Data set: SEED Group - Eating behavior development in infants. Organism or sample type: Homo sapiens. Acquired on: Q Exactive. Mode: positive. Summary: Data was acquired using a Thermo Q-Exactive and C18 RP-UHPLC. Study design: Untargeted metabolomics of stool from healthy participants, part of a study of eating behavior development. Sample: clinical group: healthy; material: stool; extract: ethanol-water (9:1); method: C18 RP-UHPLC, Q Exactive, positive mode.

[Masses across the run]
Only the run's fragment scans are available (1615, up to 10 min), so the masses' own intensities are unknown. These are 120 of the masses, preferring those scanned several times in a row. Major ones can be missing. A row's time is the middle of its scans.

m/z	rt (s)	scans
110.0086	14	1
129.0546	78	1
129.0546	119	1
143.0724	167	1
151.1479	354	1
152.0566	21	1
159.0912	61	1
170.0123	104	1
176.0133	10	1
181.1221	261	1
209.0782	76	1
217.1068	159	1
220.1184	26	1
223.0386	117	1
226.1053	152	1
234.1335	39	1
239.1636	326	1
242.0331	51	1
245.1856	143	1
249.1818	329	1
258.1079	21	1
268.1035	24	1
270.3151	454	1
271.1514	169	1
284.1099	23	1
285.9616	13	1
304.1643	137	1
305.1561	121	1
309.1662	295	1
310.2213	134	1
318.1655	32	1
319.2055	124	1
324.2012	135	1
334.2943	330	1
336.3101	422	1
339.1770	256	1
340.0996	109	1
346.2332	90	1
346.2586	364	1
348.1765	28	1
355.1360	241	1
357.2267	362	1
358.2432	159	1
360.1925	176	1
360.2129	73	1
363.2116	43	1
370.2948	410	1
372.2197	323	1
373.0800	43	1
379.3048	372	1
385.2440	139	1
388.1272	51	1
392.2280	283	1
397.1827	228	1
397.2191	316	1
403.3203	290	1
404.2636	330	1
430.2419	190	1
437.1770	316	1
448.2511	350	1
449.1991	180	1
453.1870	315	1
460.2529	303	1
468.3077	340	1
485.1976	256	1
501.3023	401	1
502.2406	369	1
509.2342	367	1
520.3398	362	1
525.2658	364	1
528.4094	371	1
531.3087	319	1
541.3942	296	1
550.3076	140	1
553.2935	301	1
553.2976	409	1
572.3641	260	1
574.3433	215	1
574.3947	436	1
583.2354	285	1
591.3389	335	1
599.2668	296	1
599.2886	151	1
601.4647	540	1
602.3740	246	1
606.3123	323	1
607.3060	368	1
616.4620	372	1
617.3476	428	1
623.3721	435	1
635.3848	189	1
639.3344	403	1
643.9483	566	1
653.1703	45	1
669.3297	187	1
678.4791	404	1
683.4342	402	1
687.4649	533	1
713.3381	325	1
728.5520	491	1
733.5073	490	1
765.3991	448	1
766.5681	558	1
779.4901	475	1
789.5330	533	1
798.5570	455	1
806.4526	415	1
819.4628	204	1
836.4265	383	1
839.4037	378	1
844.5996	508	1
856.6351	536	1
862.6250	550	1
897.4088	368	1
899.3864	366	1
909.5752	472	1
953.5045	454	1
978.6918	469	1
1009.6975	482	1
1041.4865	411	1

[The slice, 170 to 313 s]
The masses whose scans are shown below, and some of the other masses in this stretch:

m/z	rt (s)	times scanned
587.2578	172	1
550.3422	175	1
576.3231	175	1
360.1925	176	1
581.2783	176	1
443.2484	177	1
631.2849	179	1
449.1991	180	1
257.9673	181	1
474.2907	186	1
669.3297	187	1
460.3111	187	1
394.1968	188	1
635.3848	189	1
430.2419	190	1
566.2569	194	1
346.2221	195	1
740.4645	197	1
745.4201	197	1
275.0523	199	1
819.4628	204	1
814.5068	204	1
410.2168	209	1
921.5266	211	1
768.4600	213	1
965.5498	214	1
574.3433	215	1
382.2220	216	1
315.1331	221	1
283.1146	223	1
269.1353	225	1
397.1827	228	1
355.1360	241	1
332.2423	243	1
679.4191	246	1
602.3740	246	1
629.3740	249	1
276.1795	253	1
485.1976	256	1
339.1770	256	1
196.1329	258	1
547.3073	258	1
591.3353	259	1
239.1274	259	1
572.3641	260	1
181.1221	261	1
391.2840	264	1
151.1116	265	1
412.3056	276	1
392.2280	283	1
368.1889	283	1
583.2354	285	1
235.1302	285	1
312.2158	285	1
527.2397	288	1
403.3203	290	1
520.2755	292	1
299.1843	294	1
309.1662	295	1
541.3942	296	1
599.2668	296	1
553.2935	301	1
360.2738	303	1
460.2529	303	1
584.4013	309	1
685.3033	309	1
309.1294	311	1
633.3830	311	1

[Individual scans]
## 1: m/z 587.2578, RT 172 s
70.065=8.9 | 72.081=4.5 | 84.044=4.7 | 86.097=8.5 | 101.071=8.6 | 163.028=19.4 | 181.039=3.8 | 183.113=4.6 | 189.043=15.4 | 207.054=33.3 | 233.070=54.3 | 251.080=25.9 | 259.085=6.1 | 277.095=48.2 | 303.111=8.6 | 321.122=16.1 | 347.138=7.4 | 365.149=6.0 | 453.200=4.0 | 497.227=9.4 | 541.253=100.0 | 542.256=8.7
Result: Precursor loses CH2O2 to 541.253. Fragments with one fitting formula: 101.071 C4H9N2O+, 86.097 C5H12N+, 70.065 C4H8N+.

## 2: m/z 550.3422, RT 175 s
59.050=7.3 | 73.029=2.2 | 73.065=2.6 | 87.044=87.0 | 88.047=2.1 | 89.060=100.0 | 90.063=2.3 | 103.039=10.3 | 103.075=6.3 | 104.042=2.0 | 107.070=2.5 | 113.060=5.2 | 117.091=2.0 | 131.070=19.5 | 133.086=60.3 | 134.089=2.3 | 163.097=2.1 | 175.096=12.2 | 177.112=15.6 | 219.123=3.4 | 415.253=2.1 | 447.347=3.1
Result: C23H52NO13+; most likely C23H48O13 as [M+NH4]+. No structure assigned.
Assigned peaks: 177.112 C8H17O4+; 175.096 C8H15O4+; 131.070 C6H11O3+; 113.060 C6H9O2+; 103.075 C5H11O2+; 103.039 C4H7O3+; 89.060 C4H9O2+; 87.044 C4H7O2+; 59.050 C3H7O+

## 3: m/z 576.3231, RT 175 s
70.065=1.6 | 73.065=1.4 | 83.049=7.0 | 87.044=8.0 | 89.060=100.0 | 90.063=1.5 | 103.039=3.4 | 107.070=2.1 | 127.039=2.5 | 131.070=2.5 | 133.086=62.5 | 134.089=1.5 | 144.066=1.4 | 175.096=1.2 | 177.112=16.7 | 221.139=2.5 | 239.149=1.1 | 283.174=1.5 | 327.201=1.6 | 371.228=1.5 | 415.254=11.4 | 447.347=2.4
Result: C24H50NO14+; most likely C24H46O14 as [M+NH4]+. No structure assigned. This scan alone may not settle the call.
Assigned peaks: 415.254 C18H39O10+; 177.112 C8H17O4+; 89.060 C4H9O2+; 87.044 C4H7O2+; 83.049 C5H7O+
Possible structures for C24H46O14 [M+NH4]+ (probability): O=C(O)CCC(=O)OCCOCCOCCOCCOCCOCCOCCOCCOCCOCCO (in silico): 0.12; other: 0.88

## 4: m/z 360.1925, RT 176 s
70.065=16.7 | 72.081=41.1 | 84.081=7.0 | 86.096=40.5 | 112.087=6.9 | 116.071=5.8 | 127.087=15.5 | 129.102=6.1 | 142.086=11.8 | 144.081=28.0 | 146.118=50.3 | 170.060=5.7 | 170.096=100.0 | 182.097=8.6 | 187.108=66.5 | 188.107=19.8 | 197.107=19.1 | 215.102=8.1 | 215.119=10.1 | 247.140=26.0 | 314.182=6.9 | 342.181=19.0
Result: Tentative composition C19H26N3O4+. This scan alone may not settle the call.
Assigned peaks: 342.181 C19H24N3O3+ (H2O lost); 215.119 C13H15N2O+; 215.102 C9H15N2O4+; 197.107 C13H13N2+; 188.107 C12H14NO+; 187.108 C8H15N2O3+; 182.097 C13H12N+; 170.096 C12H12N+; 170.060 C11H8NO+; 146.118 C7H16NO2+; 144.081 C10H10N+; 142.086 C7H12NO2+; 129.102 C6H13N2O+; 127.087 C6H11N2O+; 116.071 C5H10NO2+; 112.087 C5H10N3+; 86.096 C5H12N+; 84.081 C5H10N+; 72.081 C4H10N+; 70.065 C4H8N+
Possible structures for C19H25N3O4 [M+H]+ (probability): Phe-Pro-Pro, NC(Cc1ccccc1)C(=O)N1CCCC1C(=O)N1CCCC1C(=O)O: 0.31; Pro-Phe-Pro, O=C(NC(Cc1ccccc1)C(=O)N1CCCC1C(=O)O)C1CCCN1: 0.05; other: 0.64

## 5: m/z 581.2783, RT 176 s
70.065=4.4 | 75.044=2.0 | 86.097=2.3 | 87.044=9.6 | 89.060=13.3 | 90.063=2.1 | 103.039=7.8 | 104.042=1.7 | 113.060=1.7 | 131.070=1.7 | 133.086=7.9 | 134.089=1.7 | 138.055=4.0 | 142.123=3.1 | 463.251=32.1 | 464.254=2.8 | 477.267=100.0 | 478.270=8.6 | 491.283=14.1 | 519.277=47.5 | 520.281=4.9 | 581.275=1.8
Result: Appears at about the same time as scan 3, and the two masses fit one molecule, C24H46O14, as [M+NH4]+ there and [M+Na]+ here. From this scan alone: Tentative formulas, best first: C31H41N4O5S+ 0.18. Fragments with one fitting formula: 103.039 C4H7O3+, 89.060 C4H9O2+, 87.044 C4H7O2+.

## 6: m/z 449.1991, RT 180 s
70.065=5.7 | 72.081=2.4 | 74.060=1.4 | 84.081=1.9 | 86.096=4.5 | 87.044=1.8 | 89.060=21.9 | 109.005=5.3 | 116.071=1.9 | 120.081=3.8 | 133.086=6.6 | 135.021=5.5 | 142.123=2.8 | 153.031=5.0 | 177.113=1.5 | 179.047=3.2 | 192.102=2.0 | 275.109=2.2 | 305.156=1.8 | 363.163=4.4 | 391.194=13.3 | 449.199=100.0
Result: Fragments with one fitting formula: 142.123 C8H16NO+, 120.081 C8H10N+, 116.071 C5H10NO2+, 89.060 C4H9O2+, 87.044 C4H7O2+, 86.096 C5H12N+, 84.081 C5H10N+, 74.060 C3H8NO+, 72.081 C4H10N+, 70.065 C4H8N+. Possible markers: 120.081 (phenylalanine immonium), 89.060 (polyethylene glycol unit), 86.096 (leucine or isoleucine immonium).

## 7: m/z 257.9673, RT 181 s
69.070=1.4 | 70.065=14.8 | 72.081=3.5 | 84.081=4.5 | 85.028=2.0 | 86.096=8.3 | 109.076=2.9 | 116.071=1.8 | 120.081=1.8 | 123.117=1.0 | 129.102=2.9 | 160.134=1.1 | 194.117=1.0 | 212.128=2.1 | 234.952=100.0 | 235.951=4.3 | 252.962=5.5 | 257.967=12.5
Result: Unknown.

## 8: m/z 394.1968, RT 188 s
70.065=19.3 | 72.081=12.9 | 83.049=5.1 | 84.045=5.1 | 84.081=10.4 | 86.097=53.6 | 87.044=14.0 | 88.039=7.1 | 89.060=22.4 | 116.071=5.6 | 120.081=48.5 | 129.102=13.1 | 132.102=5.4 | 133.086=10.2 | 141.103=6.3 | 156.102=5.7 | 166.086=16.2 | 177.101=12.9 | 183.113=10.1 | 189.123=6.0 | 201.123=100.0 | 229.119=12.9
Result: C19H28N3O6+; most likely C19H27N3O6 as [M+H]+. No structure assigned. Likely class: Polypeptides.
Assigned peaks: 229.119 C10H17N2O4+; 201.123 C9H17N2O3+; 189.123 C8H17N2O3+; 183.113 C9H15N2O2+; 177.101 C10H13N2O+; 166.086 C9H12NO2+; 156.102 C8H14NO2+; 141.103 C7H13N2O+; 132.102 C6H14NO2+; 129.102 C6H13N2O+; 120.081 C8H10N+; 116.071 C5H10NO2+; 89.060 C4H9O2+; 88.039 C3H6NO2+; 87.044 C4H7O2+; 86.097 C5H12N+; 84.081 C5H10N+; 84.045 C4H6NO+; 83.049 C5H7O+; 72.081 C4H10N+; 70.065 C4H8N+
Possible structures for C19H27N3O6 [M+H]+ (probability): Asp-Ile-Phe, CCC(C)C(NC(=O)C(N)CC(=O)O)C(=O)NC(Cc1ccccc1)C(=O)O: 0.52; Asp-Leu-Phe, CC(C)CC(NC(=O)C(N)CC(=O)O)C(=O)NC(Cc1ccccc1)C(=O)O: 0.07; other: 0.41

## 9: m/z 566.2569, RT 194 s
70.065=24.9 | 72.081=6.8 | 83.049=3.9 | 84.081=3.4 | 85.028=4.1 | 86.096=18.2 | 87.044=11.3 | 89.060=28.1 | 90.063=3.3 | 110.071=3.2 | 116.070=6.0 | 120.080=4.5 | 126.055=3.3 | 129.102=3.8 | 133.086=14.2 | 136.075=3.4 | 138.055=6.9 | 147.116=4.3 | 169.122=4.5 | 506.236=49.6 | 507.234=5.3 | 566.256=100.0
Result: Precursor loses C2H4O2 to 506.236. Fragments with one fitting formula: 169.122 C10H17O2+, 147.116 C11H15+, 138.055 C7H8NO2+, 136.075 C8H10NO+, 126.055 C6H8NO2+, 120.080 C8H10N+, 116.070 C5H10NO2+, 110.071 C5H8N3+, 89.060 C4H9O2+, 87.044 C4H7O2+, 86.096 C5H12N+, 85.028 C4H5O2+, 84.081 C5H10N+, 83.049 C5H7O+, 72.081 C4H10N+, 70.065 C4H8N+. Possible markers: 89.060 (polyethylene glycol unit), 86.096 (leucine or isoleucine immonium), 70.065 (proline immonium).

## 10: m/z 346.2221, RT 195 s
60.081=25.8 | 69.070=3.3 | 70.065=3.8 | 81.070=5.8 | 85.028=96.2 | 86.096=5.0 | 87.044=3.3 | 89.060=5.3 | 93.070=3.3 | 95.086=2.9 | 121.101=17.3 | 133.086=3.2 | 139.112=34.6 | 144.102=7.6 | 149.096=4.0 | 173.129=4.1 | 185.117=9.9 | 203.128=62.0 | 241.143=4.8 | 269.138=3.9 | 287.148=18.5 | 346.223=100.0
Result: acylcarnitine; CAR 10:1;O2; C17H31NO6; [M+H]+.
Assigned peaks: 346.223 C17H32NO6+ precursor; 287.148 C14H23O6+ (C3H9N lost); 269.138 C14H21O5+; 241.143 C13H21O4+; 203.128 C10H19O4+; 185.117 C10H17O3+; 149.096 C10H13O+; 144.102 C7H14NO2+; 139.112 C9H15O+; 121.101 C9H13+; 89.060 C4H9O2+; 86.096 C5H12N+; 85.028 C4H5O2+; 81.070 C6H9+; 60.081 C3H10N+

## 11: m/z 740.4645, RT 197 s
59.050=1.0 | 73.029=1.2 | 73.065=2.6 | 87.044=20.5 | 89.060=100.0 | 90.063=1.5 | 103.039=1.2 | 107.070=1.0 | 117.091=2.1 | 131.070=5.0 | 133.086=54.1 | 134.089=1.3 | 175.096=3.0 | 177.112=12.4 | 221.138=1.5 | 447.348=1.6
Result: [M+NH4]+ of C32H66O17, probably HO-PEG16-OH, OCCOCCOCCOCCOCCOCCOCCOCCOCCOCCOCCOCCOCCOCCOCCOCCO. Likely class: Organooxygen compounds.
Assigned peaks: 177.112 C8H17O4+ (piece *CCOCCOCCOCCO); 131.070 C6H11O3+; 89.060 C4H9O2+ (piece *CCOCCO); 87.044 C4H7O2+
Possible structures for C32H66O17 [M+NH4]+ (probability): HO-PEG16-OH, OCCOCCOCCOCCOCCOCCOCCOCCOCCOCCOCCOCCOCCOCCOCCOCCO: 0.84; other: 0.16

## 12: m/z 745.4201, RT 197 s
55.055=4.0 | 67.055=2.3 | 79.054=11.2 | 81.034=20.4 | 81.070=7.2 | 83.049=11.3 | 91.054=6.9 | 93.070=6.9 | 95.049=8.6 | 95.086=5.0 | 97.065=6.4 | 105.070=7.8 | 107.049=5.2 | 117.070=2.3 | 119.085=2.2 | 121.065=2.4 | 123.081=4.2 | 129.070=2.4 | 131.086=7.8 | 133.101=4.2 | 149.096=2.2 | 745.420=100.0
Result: Appears at about the same time as scan 11, and the two masses fit one molecule, C32H66O17, as [M+NH4]+ there and [M+Na]+ here. [M+Na]+ of C32H66O17, probably HO-PEG16-OH, OCCOCCOCCOCCOCCOCCOCCOCCOCCOCCOCCOCCOCCOCCOCCOCCO. Another ion of the same compound would help confirm this.
Assigned peaks: 745.420 C32H66NaO17+ precursor; 149.096 C10H13O+; 131.086 C10H11+; 129.070 C10H9+; 123.081 C8H11O+; 121.065 C8H9O+; 119.085 C9H11+; 117.070 C9H9+; 107.049 C7H7O+; 105.070 C8H9+; 97.065 C6H9O+; 95.086 C7H11+; 95.049 C6H7O+; 93.070 C7H9+; 91.054 C7H7+; 83.049 C5H7O+; 81.070 C6H9+; 81.034 C5H5O+; 79.054 C6H7+; 67.055 C5H7+; 55.055 C4H7+

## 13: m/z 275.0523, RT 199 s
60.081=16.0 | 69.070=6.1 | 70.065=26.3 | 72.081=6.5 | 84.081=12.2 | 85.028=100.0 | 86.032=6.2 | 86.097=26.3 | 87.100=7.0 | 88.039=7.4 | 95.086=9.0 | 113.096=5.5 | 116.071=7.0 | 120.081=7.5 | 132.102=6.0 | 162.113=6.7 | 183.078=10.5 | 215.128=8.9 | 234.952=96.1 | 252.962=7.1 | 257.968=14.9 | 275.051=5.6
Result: Fragments with one fitting formula: 116.071 C5H10NO2+, 88.039 C3H6NO2+, 85.028 C4H5O2+, 84.081 C5H10N+, 72.081 C4H10N+, 70.065 C4H8N+, 69.070 C5H9+, 60.081 C3H10N+. Possible markers: 85.028 (the acylcarnitine marker), 70.065 (proline immonium).

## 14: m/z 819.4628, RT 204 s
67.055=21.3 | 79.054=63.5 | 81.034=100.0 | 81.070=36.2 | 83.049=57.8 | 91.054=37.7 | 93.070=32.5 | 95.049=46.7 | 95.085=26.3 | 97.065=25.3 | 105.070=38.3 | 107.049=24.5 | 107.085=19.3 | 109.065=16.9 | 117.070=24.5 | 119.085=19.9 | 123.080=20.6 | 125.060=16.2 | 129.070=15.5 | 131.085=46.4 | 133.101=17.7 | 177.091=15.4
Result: Fragments with one fitting formula: 131.085 C10H11+, 129.070 C10H9+, 125.060 C7H9O2+, 123.080 C8H11O+, 119.085 C9H11+, 117.070 C9H9+, 109.065 C7H9O+, 107.085 C8H11+, 107.049 C7H7O+, 105.070 C8H9+, 97.065 C6H9O+, 95.085 C7H11+, 95.049 C6H7O+, 93.070 C7H9+, 91.054 C7H7+, 83.049 C5H7O+, 81.070 C6H9+, 81.034 C5H5O+, 79.054 C6H7+, 67.055 C5H7+. Possible markers: 91.054 (benzyl or tropylium).

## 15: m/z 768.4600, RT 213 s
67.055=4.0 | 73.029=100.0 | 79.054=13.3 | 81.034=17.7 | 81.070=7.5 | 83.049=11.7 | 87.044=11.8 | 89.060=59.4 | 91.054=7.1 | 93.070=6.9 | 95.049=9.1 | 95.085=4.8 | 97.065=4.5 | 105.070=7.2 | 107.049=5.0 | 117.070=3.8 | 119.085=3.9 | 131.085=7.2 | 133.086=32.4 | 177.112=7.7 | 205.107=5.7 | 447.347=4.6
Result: Tentative composition C33H70NO18+. This scan alone may not settle the call.
Assigned peaks: 205.107 C9H17O5+; 177.112 C8H17O4+; 131.085 C10H11+; 107.049 C7H7O+; 105.070 C8H9+; 97.065 C6H9O+; 95.085 C7H11+; 95.049 C6H7O+; 93.070 C7H9+; 91.054 C7H7+; 89.060 C4H9O2+; 87.044 C4H7O2+; 83.049 C5H7O+; 81.070 C6H9+; 81.034 C5H5O+; 79.054 C6H7+; 73.029 C3H5O2+; 67.055 C5H7+
Possible structures for C33H66O18 [M+NH4]+ (probability): O=C(O)CCOCCOCCOCCOCCOCCOCCOCCOCCOCCOCCOCCOCCOCCOCCOCCO: 0.13; COC(=O)COCCOCCOCCOCCOCCOCCOCCOCCOCCOCCOCCOCCOCCOCCOCCO: 0.07; O=COCCOCCOCCOCCOCCOCCOCCOCCOCCOCCOCCOCCOCCOCCOCCOCCO (in silico): 0.05; other: 0.75

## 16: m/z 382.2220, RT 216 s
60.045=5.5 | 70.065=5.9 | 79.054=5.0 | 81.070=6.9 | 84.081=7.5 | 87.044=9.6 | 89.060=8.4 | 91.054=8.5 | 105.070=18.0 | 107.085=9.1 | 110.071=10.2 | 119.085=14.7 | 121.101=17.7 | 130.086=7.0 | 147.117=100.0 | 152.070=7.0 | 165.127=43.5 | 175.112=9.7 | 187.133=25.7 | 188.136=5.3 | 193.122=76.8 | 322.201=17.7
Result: C20H32NO6+; most likely C20H31NO6 as [M+H]+. No structure assigned.
Assigned peaks: 322.201 C18H28NO4+ (C2H4O2 lost); 193.122 C12H17O2+; 187.133 C10H19O3+; 175.112 C12H15O+; 165.127 C11H17O+; 152.070 C8H10NO2+; 147.117 C11H15+; 130.086 C6H12NO2+; 121.101 C9H13+; 119.085 C9H11+; 107.085 C8H11+; 105.070 C8H9+; 91.054 C7H7+; 89.060 C4H9O2+; 87.044 C4H7O2+; 84.081 C5H10N+; 81.070 C6H9+; 79.054 C6H7+; 70.065 C4H8N+; 60.045 C2H6NO+

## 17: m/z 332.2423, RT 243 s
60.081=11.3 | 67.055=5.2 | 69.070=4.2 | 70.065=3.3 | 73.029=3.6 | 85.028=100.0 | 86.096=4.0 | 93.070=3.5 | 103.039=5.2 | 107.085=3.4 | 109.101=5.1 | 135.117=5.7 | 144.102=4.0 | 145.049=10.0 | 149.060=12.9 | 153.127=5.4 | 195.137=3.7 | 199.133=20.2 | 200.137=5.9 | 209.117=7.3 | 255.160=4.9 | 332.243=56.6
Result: Lipid: CAR 10:0;O (C17H33NO5, [M+H]+).
Assigned peaks: 332.243 C17H34NO5+ precursor; 255.160 C14H23O4+; 199.133 C11H19O3+; 153.127 C10H17O+; 149.060 C9H9O2+; 145.049 C6H9O4+; 144.102 C7H14NO2+; 135.117 C10H15+; 109.101 C8H13+; 103.039 C4H7O3+; 85.028 C4H5O2+; 69.070 C5H9+; 67.055 C5H7+; 60.081 C3H10N+

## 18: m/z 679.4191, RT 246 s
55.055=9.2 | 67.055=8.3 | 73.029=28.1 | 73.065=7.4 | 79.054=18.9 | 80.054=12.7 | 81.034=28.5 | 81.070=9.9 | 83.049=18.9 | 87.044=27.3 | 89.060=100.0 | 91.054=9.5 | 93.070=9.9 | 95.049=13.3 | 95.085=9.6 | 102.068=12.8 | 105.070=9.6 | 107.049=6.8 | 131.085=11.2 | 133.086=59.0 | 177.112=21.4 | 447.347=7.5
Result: Fragments with one fitting formula: 131.085 C10H11+, 107.049 C7H7O+, 105.070 C8H9+, 95.085 C7H11+, 95.049 C6H7O+, 93.070 C7H9+, 91.054 C7H7+, 89.060 C4H9O2+, 87.044 C4H7O2+, 83.049 C5H7O+, 81.070 C6H9+, 81.034 C5H5O+, 79.054 C6H7+, 73.065 C4H9O+, 73.029 C3H5O2+, 67.055 C5H7+, 55.055 C4H7+. Possible markers: 89.060 (polyethylene glycol unit).

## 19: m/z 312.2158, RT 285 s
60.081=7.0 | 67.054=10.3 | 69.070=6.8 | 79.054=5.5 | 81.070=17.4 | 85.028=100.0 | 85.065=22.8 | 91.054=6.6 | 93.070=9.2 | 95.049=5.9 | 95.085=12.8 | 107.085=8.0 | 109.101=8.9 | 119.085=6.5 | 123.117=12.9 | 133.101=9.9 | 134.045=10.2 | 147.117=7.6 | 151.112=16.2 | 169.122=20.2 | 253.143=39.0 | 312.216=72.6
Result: Fragments are those of a acylcarnitine. Mass fits CAR 10:2, C17H29NO4, as [M+H]+.
Assigned peaks: 312.216 C17H30NO4+ precursor; 253.143 C14H21O4+ (C3H9N lost); 169.122 C10H17O2+; 151.112 C10H15O+; 147.117 C11H15+; 134.045 C4H8NO4+; 123.117 C9H15+; 119.085 C9H11+; 109.101 C8H13+; 107.085 C8H11+; 95.085 C7H11+; 95.049 C6H7O+; 93.070 C7H9+; 91.054 C7H7+; 85.065 C5H9O+; 85.028 C4H5O2+; 81.070 C6H9+; 79.054 C6H7+; 69.070 C5H9+; 67.054 C5H7+; 60.081 C3H10N+

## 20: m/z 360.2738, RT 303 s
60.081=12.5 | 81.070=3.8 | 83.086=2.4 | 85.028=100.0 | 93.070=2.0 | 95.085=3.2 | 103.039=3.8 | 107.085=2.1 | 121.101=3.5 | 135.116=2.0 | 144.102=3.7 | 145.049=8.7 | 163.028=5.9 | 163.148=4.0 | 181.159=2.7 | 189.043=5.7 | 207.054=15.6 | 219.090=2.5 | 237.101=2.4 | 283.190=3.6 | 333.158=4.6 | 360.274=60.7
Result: Level 3: CAR 12:0;O | C19H37NO5 | [M+H]+. Only the carbons, unsaturation and extra oxygens of the chain are known.
Assigned peaks: 360.274 C19H38NO5+ precursor; 145.049 C6H9O4+; 85.028 C4H5O2+; 60.081 C3H10N+

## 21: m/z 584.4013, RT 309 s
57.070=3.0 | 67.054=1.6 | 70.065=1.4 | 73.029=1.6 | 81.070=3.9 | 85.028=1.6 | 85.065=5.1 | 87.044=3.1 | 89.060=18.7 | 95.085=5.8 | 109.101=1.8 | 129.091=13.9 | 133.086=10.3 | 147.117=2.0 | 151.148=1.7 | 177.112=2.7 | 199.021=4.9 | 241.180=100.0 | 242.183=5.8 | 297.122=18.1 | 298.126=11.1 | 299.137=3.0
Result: C28H58NO11+; most likely C28H54O11 as [M+NH4]+. No structure assigned. This scan alone may not settle the call.
Assigned peaks: 241.180 C14H25O3+; 129.091 C7H13O2+; 95.085 C7H11+; 89.060 C4H9O2+; 85.065 C5H9O+

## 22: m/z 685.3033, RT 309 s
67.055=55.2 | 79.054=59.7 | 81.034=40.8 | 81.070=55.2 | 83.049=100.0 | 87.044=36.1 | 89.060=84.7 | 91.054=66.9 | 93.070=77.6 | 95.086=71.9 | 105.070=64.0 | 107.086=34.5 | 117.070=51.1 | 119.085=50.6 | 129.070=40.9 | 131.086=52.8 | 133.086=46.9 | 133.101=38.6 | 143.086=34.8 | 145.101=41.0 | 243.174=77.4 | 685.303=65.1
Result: Tentative formulas, best first: C33H49O15+ 0.25; C28H49N2O17+ 0.12; C26H54O18P+ 0.11. Fragments with one fitting formula: 145.101 C11H13+, 143.086 C11H11+, 131.086 C10H11+, 129.070 C10H9+, 119.085 C9H11+, 117.070 C9H9+, 107.086 C8H11+, 105.070 C8H9+, 95.086 C7H11+, 93.070 C7H9+, 91.054 C7H7+, 89.060 C4H9O2+, 87.044 C4H7O2+, 83.049 C5H7O+, 81.070 C6H9+, 81.034 C5H5O+, 79.054 C6H7+, 67.055 C5H7+. Possible markers: 91.054 (benzyl or tropylium), 89.060 (polyethylene glycol unit).

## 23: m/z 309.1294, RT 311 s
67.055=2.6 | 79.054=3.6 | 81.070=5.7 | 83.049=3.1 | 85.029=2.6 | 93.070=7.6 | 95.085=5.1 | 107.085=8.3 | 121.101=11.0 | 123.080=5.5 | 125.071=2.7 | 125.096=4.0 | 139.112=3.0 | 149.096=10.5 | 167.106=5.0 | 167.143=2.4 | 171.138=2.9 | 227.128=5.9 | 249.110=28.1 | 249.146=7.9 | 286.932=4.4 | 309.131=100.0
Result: C14H22NaO6+; most likely C14H22O6 as [M+Na]+. No structure assigned.
Assigned peaks: 309.131 C14H22NaO6+ precursor; 249.110 C12H18NaO4+ (C2H4O2 lost); 227.128 C12H19O4+ (C2H3NaO2 lost); 171.138 C10H19O2+; 167.143 C11H19O+; 167.106 C10H15O2+; 149.096 C10H13O+; 139.112 C9H15O+; 125.096 C8H13O+; 123.080 C8H11O+; 121.101 C9H13+; 107.085 C8H11+; 95.085 C7H11+; 93.070 C7H9+; 85.029 C4H5O2+; 83.049 C5H7O+; 81.070 C6H9+; 79.054 C6H7+; 67.055 C5H7+

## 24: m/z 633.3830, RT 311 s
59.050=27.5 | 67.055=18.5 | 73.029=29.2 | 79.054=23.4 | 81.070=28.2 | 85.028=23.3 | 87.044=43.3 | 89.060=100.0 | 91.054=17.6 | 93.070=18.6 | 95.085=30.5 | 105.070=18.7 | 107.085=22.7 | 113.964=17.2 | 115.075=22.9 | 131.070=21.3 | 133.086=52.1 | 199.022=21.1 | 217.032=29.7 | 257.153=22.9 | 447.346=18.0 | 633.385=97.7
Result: Fragments with one fitting formula: 131.070 C6H11O3+, 115.075 C6H11O2+, 107.085 C8H11+, 105.070 C8H9+, 95.085 C7H11+, 93.070 C7H9+, 91.054 C7H7+, 89.060 C4H9O2+, 87.044 C4H7O2+, 85.028 C4H5O2+, 81.070 C6H9+, 79.054 C6H7+, 73.029 C3H5O2+, 67.055 C5H7+, 59.050 C3H7O+. Possible markers: 91.054 (benzyl or tropylium), 89.060 (polyethylene glycol unit).

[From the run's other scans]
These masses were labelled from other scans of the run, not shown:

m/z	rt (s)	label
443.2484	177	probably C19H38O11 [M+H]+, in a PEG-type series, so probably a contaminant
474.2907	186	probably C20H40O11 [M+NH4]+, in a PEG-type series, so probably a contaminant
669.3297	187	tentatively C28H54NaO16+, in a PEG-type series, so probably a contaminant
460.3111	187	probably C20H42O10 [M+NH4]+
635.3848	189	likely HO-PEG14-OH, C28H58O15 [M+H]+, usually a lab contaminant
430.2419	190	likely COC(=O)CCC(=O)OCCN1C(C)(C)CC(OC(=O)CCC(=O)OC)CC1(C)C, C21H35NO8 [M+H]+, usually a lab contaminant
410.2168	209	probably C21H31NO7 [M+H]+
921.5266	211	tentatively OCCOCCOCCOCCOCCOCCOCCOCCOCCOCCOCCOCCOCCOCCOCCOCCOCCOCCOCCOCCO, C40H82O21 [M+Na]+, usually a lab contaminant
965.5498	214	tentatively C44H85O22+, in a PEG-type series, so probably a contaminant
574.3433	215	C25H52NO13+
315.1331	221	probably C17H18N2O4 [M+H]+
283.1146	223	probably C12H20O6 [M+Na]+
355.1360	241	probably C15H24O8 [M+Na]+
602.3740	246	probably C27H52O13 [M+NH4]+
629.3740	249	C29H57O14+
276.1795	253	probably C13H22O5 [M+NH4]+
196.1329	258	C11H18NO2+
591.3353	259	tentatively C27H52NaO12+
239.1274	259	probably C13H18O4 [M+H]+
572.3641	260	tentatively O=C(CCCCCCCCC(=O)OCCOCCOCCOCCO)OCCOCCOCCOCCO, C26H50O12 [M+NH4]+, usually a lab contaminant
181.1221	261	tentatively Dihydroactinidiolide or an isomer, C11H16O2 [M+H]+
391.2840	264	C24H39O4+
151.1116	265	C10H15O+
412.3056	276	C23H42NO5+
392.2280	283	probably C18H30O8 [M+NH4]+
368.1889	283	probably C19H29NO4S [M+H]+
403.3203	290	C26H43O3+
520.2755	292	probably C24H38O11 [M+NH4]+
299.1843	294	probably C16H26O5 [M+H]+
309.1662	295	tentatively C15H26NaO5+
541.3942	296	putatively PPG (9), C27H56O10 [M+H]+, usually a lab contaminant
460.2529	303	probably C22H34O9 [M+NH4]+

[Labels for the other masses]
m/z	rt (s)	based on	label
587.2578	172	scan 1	unlabelled
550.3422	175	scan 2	probably C23H48O13 [M+NH4]+, in a PEG-type series, so probably a contaminant
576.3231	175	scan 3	probably C24H46O14 [M+NH4]+
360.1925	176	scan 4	tentatively C19H26N3O4+
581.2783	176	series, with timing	probably [M+Na]+ of the molecule that gives 576.3231 (C24H46O14)
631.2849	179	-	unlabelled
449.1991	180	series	probably an ethoxylated polymer, in a series with steps of C2H4O
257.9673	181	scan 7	unlabelled
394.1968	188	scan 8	probably C19H27N3O6 [M+H]+
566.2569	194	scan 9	unlabelled
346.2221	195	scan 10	CAR 10:1;O2, C17H31NO6 [M+H]+
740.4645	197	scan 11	likely HO-PEG16-OH, C32H66O17 [M+NH4]+, usually a lab contaminant
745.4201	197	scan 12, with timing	probably [M+Na]+ of the molecule that gives 740.4645 (likely HO-PEG16-OH), usually a lab contaminant
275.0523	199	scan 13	unlabelled
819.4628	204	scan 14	unlabelled
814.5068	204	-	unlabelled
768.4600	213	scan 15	tentatively C33H70NO18+
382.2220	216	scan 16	probably C20H31NO6 [M+H]+
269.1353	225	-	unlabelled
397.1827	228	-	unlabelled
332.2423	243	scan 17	CAR 10:0;O, C17H33NO5 [M+H]+
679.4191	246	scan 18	unlabelled
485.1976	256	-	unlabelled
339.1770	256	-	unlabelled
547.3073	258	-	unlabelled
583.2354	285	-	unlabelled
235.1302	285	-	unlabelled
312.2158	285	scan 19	CAR 10:2, C17H29NO4 [M+H]+
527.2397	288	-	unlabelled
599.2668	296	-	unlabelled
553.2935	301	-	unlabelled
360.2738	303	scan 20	CAR 12:0;O, C19H37NO5 [M+H]+
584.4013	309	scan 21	probably C28H54O11 [M+NH4]+
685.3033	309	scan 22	unlabelled
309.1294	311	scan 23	probably C14H22O6 [M+Na]+
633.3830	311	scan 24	unlabelled

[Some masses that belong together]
- At 175 s, 2 masses probably come from one molecule, C24H46O14: 576.3231 [M+NH4]+ and 581.2783 [M+Na]+.
- At 197 s, 2 masses probably come from one molecule, likely HO-PEG16-OH (C32H66O17), usually a lab contaminant: 740.4645 [M+NH4]+ and 745.4201 [M+Na]+.